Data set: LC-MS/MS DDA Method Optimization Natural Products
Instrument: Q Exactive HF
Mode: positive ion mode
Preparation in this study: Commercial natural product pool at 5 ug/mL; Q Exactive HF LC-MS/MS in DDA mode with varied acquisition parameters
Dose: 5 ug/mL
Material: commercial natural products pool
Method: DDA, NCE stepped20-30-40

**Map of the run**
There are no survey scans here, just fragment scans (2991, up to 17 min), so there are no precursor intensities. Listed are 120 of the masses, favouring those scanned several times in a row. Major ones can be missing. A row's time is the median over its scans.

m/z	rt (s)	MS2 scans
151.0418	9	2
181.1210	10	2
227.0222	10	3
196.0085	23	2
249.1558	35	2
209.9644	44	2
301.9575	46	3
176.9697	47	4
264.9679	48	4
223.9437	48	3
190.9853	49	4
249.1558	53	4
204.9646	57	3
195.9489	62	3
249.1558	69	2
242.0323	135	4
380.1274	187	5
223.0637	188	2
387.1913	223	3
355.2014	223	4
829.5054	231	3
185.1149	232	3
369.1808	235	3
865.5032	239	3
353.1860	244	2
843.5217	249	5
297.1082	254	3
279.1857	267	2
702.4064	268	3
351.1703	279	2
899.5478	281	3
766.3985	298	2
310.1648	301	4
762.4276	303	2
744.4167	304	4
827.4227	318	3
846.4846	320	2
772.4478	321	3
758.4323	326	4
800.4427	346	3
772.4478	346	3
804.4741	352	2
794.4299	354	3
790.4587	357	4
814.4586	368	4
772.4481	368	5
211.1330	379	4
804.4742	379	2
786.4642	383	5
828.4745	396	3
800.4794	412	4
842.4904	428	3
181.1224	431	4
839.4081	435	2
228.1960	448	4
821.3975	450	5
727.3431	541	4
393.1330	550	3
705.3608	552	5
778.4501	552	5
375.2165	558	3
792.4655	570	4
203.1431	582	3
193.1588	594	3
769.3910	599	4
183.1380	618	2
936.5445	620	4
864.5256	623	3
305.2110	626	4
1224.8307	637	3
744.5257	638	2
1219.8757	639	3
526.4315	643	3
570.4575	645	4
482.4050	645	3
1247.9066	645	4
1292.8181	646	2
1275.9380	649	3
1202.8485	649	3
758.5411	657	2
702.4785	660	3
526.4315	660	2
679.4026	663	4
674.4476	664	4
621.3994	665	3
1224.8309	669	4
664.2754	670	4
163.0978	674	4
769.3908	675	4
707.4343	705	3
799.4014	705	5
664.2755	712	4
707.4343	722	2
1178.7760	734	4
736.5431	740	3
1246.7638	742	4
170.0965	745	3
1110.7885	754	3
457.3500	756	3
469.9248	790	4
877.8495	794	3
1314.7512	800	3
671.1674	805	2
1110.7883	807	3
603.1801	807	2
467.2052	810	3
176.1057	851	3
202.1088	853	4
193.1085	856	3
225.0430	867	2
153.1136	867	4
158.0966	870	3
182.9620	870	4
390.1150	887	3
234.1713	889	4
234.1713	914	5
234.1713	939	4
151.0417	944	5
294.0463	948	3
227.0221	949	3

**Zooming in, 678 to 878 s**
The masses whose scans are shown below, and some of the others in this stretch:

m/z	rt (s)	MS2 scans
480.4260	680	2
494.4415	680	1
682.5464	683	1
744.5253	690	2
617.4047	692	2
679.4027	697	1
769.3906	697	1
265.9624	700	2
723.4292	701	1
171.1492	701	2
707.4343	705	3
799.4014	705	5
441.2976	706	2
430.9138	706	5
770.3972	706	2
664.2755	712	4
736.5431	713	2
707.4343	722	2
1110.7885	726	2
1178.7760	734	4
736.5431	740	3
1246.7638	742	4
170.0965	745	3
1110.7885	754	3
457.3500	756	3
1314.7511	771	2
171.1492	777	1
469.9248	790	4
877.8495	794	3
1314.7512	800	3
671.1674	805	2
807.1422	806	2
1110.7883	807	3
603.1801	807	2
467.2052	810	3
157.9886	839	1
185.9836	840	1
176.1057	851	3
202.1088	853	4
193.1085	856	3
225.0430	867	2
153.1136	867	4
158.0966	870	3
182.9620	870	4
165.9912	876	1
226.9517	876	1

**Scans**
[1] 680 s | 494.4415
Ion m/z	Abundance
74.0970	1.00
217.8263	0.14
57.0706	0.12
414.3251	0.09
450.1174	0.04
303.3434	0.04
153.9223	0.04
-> Tentative composition C27H60NO6+. This scan alone may not settle the call.
Peaks: 57.0706 C4H9+

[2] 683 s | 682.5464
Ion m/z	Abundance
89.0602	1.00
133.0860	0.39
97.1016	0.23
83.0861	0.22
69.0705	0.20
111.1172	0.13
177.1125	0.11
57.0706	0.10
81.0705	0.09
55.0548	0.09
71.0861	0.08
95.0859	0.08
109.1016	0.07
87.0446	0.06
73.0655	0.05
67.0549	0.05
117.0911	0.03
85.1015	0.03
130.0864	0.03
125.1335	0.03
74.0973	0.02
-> [M+NH4]+ of C36H72O10; a weak lead is CCCCCCCCC=CCCCCCCCCOCCOCCOCCOCCOCCOCCOCCOCCOCCO or something close to it. Likely class: Organooxygen compounds.
Peaks: 111.1172 C8H15+; 109.1016 C8H13+; 97.1016 C7H13+; 95.0859 C7H11+; 87.0446 C4H7O2+; 83.0861 C6H11+; 81.0705 C6H9+; 73.0655 C4H9O+; 71.0861 C5H11+; 69.0705 C5H9+; 67.0549 C5H7+; 57.0706 C4H9+; 55.0548 C4H7+

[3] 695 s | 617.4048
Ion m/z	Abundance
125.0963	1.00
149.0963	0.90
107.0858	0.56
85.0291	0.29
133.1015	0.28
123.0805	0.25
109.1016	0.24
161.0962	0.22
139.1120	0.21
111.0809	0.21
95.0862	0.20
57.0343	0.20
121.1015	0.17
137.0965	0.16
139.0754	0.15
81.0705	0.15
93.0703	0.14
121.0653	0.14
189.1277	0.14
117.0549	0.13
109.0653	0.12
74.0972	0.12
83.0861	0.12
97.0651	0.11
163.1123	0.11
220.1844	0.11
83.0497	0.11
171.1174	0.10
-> Tentative composition C36H57O8+.
Peaks: 189.1277 C13H17O+; 171.1174 C13H15+; 163.1123 C11H15O+; 161.0962 C11H13O+; 149.0963 C10H13O+; 139.1120 C9H15O+; 139.0754 C8H11O2+; 137.0965 C9H13O+; 133.1015 C10H13+; 125.0963 C8H13O+; 123.0805 C8H11O+; 121.1015 C9H13+; 121.0653 C8H9O+; 117.0549 C5H9O3+; 111.0809 C7H11O+; 109.1016 C8H13+; 109.0653 C7H9O+; 107.0858 C8H11+; 97.0651 C6H9O+; 95.0862 C7H11+; 93.0703 C7H9+; 85.0291 C4H5O2+; 83.0861 C6H11+; 83.0497 C5H7O+; 81.0705 C6H9+; 57.0343 C3H5O+

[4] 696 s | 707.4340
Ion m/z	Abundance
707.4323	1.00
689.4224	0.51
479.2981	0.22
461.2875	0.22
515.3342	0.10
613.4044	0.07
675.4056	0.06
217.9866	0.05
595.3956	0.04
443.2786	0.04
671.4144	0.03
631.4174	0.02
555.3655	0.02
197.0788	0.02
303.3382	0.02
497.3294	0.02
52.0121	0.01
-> [M+Na]+ of C37H64O11; a weak lead is CCC1(C2CCC(CC)(C3OC(C4OC(O)(CO)C(C)CC4C)CC3C)O2)CCC2(CC(O)C(C)C(C(C)C(OC)C(C)C(=O)O)O2)O1 or something close to it. Likely class: Fatty Acyls.
Peaks: 707.4323 precursor; 689.4224 C37H62NaO10+ loss of H2O; 631.4174 C35H60NaO8+ loss of C2H4O3; 555.3655 C32H52NaO6+; 515.3342 C29H48NaO6+; 479.2981 C25H44NaO7+; 461.2875 C25H42NaO6+
Possible structures for C37H64O11 [M+Na]+ (probability): CCC1(C2CCC(CC)(C3OC(C4OC(O)(CO)C(C)CC4C)CC3C)O2)CCC2(CC(O)C(C)C(C(C)C(OC)C(C)C(=O)O)O2)O1 0.17; Kijimicin, CCC(O)C1(C)CC(C)C(O)(C2CC(C)C(C3(C)CCC(C4CCC5(O4)OC(C(C)C(OC)C(C)C(=O)O)C(C)C(OC)C5C)O3)O2)O1 0.06; CCC1(C2OC(C3OC(O)(CO)C(C)CC3C)CC2C)CCC(C2(C)CCC3(CC(O)C(C)C(C(C)C(CCCC(=O)O)OC)O3)O2)O1 0.06; CCC(C(=O)O)C(OC)C(C)C1OC2(CCC(C)(C3CCC(CC)(C4OC(C5OC(O)(CO)C(C)CC5C)CC4C)O3)O2)CC(O)C1C 0.05; something else 0.66

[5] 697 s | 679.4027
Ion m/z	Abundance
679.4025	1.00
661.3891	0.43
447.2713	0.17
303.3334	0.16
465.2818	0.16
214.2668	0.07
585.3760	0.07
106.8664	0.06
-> Composition C35H60NaO11+; not identified further. This scan alone may not settle the call.

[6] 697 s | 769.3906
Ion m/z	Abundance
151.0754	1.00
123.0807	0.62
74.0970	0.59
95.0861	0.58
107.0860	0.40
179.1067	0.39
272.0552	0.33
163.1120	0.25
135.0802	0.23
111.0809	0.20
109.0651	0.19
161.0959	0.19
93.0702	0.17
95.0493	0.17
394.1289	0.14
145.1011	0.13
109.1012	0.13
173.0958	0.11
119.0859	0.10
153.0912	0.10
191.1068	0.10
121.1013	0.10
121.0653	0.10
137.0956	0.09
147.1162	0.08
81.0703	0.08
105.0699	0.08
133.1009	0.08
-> Ion C41H57N2O12+, likely [M+H]+ of C41H56N2O12; structure open.
Peaks: 394.1289 C22H20NO6+; 272.0552 C14H10NO5+; 191.1068 C12H15O2+; 179.1067 C11H15O2+; 173.0958 C12H13O+; 163.1120 C11H15O+; 161.0959 C11H13O+; 153.0912 C9H13O2+; 151.0754 C9H11O2+; 147.1162 C11H15+; 145.1011 C11H13+; 137.0956 C9H13O+; 135.0802 C9H11O+; 133.1009 C10H13+; 123.0807 C8H11O+; 121.1013 C9H13+; 121.0653 C8H9O+; 119.0859 C9H11+; 111.0809 C7H11O+; 109.1012 C8H13+; 109.0651 C7H9O+; 107.0860 C8H11+; 105.0699 C8H9+; 95.0861 C7H11+; 95.0493 C6H7O+; 93.0702 C7H9+; 81.0703 C6H9+; 74.0970 C4H12N+
Possible structures for C41H56N2O12 [M+H]+ (probability): CCN(CC)C(=O)COc1cc2c(O)c3c(O)c(C)c4c(c13)C(=O)C(C)(OC=CC(OC)C(C)C(O)C(C)C(O)C(C)C(O)C(C)C=CC=C(C)C(=O)N2)O4 0.29; CCCNCc1c2c(O)c3c(O)c(C)c4c(c3c1O)C(=O)C(C)(OC=CC(OC)C(C)C(OC(C)=O)C(C)C(O)C(C)C(O)C(C)C=CC=C(C)C(=O)N2)O4 0.07; something else 0.64

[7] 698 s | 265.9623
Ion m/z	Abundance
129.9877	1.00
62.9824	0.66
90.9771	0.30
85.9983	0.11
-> Reads as inorganic or metal-containing ion.

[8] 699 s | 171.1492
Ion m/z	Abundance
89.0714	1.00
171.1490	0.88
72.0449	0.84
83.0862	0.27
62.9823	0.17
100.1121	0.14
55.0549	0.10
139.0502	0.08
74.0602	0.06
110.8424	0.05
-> Ion C9H19N2O+, likely [M+H]+ of C9H18N2O; structure open.
Peaks: 171.1490 precursor; 100.1121 C6H14N+ loss of C3H5NO; 89.0714 C3H9N2O+ loss of C6H10; 83.0862 C6H11+ loss of C3H8N2O; 74.0602 C3H8NO+ loss of C6H11N; 72.0449 C3H6NO+ loss of C6H13N; 55.0549 C4H7+
Possible structures for C9H18N2O [M+H]+ (probability): 3-Cyclohexyl-1,1-dimethylurea, CN(C)C(=O)NC1CCCCC1 0.15; something else 0.85

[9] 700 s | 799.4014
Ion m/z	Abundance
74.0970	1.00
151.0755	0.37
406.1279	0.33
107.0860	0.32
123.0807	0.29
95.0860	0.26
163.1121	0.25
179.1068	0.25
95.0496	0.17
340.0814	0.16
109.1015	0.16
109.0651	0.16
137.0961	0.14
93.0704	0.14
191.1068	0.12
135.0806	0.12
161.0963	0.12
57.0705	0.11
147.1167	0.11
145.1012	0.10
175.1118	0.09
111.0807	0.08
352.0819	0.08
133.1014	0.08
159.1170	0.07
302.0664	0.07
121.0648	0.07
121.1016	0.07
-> Tentative composition C42H59N2O13+.
Peaks: 406.1279 C23H20NO6+; 352.0819 C19H14NO6+; 340.0814 C18H14NO6+; 302.0664 C15H12NO6+; 191.1068 C12H15O2+; 179.1068 C11H15O2+; 175.1118 C12H15O+; 163.1121 C11H15O+; 161.0963 C11H13O+; 159.1170 C12H15+; 151.0755 C9H11O2+; 147.1167 C11H15+; 145.1012 C11H13+; 137.0961 C9H13O+; 135.0806 C9H11O+; 133.1014 C10H13+; 123.0807 C8H11O+; 121.1016 C9H13+; 121.0648 C8H9O+; 111.0807 C7H11O+; 109.1015 C8H13+; 109.0651 C7H9O+; 107.0860 C8H11+; 95.0860 C7H11+; 95.0496 C6H7O+; 93.0704 C7H9+; 74.0970 C4H12N+; 57.0705 C4H9+

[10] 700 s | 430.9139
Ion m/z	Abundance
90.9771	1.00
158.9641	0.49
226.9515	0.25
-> Reads as salt cluster ion.

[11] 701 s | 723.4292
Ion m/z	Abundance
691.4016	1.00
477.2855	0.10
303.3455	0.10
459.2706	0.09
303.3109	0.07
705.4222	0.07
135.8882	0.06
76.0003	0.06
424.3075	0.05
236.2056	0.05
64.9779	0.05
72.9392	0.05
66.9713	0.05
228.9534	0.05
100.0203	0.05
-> Ion C37H64NaO12+, likely [M+Na]+ of C37H64O12; structure open. This scan alone may not settle the call.
Peaks: 691.4016 C36H60NaO11+ loss of CH4O; 477.2855 C27H41O7+

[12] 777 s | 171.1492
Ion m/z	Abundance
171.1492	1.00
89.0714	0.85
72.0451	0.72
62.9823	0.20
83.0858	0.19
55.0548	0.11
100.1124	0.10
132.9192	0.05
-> Likely 3-Cyclohexyl-1,1-dimethylurea, CN(C)C(=O)NC1CCCCC1 (C9H18N2O, [M+H]+).
Peaks: 171.1492 precursor; 100.1124 C6H14N+ (piece *NC1CCCCC1); 89.0714 C3H9N2O+ loss of C6H10; 83.0858 C6H11+ (piece *C1CCCCC1); 72.0451 C3H6NO+ loss of C6H13N; 55.0548 C4H7+
Possible structures for C9H18N2O [M+H]+ (probability): 3-Cyclohexyl-1,1-dimethylurea, CN(C)C(=O)NC1CCCCC1 0.72; something else 0.28

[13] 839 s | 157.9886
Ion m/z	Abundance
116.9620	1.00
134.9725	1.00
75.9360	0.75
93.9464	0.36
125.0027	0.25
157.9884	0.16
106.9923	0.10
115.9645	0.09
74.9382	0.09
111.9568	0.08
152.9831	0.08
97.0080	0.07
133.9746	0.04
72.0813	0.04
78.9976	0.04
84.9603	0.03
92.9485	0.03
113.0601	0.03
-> Reads as inorganic or metal-containing ion.

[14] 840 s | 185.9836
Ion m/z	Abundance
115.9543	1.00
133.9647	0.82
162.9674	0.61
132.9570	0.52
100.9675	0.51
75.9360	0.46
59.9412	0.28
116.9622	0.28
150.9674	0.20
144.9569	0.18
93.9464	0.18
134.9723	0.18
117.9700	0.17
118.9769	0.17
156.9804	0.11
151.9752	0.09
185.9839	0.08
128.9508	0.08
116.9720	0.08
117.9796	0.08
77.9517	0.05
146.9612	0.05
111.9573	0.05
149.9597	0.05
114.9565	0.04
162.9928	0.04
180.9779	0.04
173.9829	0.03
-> Reads as inorganic or metal-containing ion.

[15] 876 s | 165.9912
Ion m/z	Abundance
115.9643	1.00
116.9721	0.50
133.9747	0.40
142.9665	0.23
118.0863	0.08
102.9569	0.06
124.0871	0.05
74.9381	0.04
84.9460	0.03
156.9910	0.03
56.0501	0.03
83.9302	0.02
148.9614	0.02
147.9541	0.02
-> Reads as inorganic or metal-containing ion.

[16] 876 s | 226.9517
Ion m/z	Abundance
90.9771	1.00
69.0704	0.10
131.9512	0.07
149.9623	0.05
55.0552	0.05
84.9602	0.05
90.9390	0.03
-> Reads as salt cluster ion.

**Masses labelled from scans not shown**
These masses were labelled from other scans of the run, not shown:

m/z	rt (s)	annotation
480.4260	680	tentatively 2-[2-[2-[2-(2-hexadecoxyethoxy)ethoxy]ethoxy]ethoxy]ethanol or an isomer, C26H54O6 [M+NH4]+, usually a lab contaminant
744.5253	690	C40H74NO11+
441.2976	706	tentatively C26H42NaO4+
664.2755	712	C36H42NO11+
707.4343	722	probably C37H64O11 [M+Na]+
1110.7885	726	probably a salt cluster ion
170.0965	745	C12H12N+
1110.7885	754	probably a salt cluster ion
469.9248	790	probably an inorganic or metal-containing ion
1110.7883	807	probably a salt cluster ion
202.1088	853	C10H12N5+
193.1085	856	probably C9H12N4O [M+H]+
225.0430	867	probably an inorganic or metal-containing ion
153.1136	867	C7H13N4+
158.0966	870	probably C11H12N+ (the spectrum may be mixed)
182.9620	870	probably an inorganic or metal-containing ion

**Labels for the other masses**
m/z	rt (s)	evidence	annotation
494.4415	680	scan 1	tentatively C27H60NO6+
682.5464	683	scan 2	tentatively CCCCCCCCC=CCCCCCCCCOCCOCCOCCOCCOCCOCCOCCOCCOCCO or an isomer, C36H72O10 [M+NH4]+, usually a lab contaminant
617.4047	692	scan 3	tentatively C36H57O8+
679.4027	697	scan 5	probably C35H60NaO11+
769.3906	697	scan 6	probably C41H56N2O12 [M+H]+
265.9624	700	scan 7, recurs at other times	probably an inorganic or metal-containing ion (perhaps background, or a peak's tail)
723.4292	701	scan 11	probably C37H64O12 [M+Na]+
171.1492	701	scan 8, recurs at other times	probably C9H18N2O [M+H]+ (perhaps background, or a peak's tail)
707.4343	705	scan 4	tentatively CCC1(C2CCC(CC)(C3OC(C4OC(O)(CO)C(C)CC4C)CC3C)O2)CCC2(CC(O)C(C)C(C(C)C(OC)C(C)C(=O)O)O2)O1 or an isomer, C37H64O11 [M+Na]+
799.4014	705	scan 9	tentatively C42H59N2O13+
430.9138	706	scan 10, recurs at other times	probably a salt cluster ion (perhaps background, or a peak's tail)
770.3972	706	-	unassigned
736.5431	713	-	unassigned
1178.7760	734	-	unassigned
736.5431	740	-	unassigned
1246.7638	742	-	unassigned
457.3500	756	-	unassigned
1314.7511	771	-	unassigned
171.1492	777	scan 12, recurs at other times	likely 3-Cyclohexyl-1,1-dimethylurea, C9H18N2O [M+H]+ (perhaps background, or a peak's tail)
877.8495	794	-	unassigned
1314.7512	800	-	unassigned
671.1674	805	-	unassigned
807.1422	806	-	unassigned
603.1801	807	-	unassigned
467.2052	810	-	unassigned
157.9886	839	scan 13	probably an inorganic or metal-containing ion
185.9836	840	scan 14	probably an inorganic or metal-containing ion
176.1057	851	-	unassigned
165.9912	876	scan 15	probably an inorganic or metal-containing ion
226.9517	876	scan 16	probably a salt cluster ion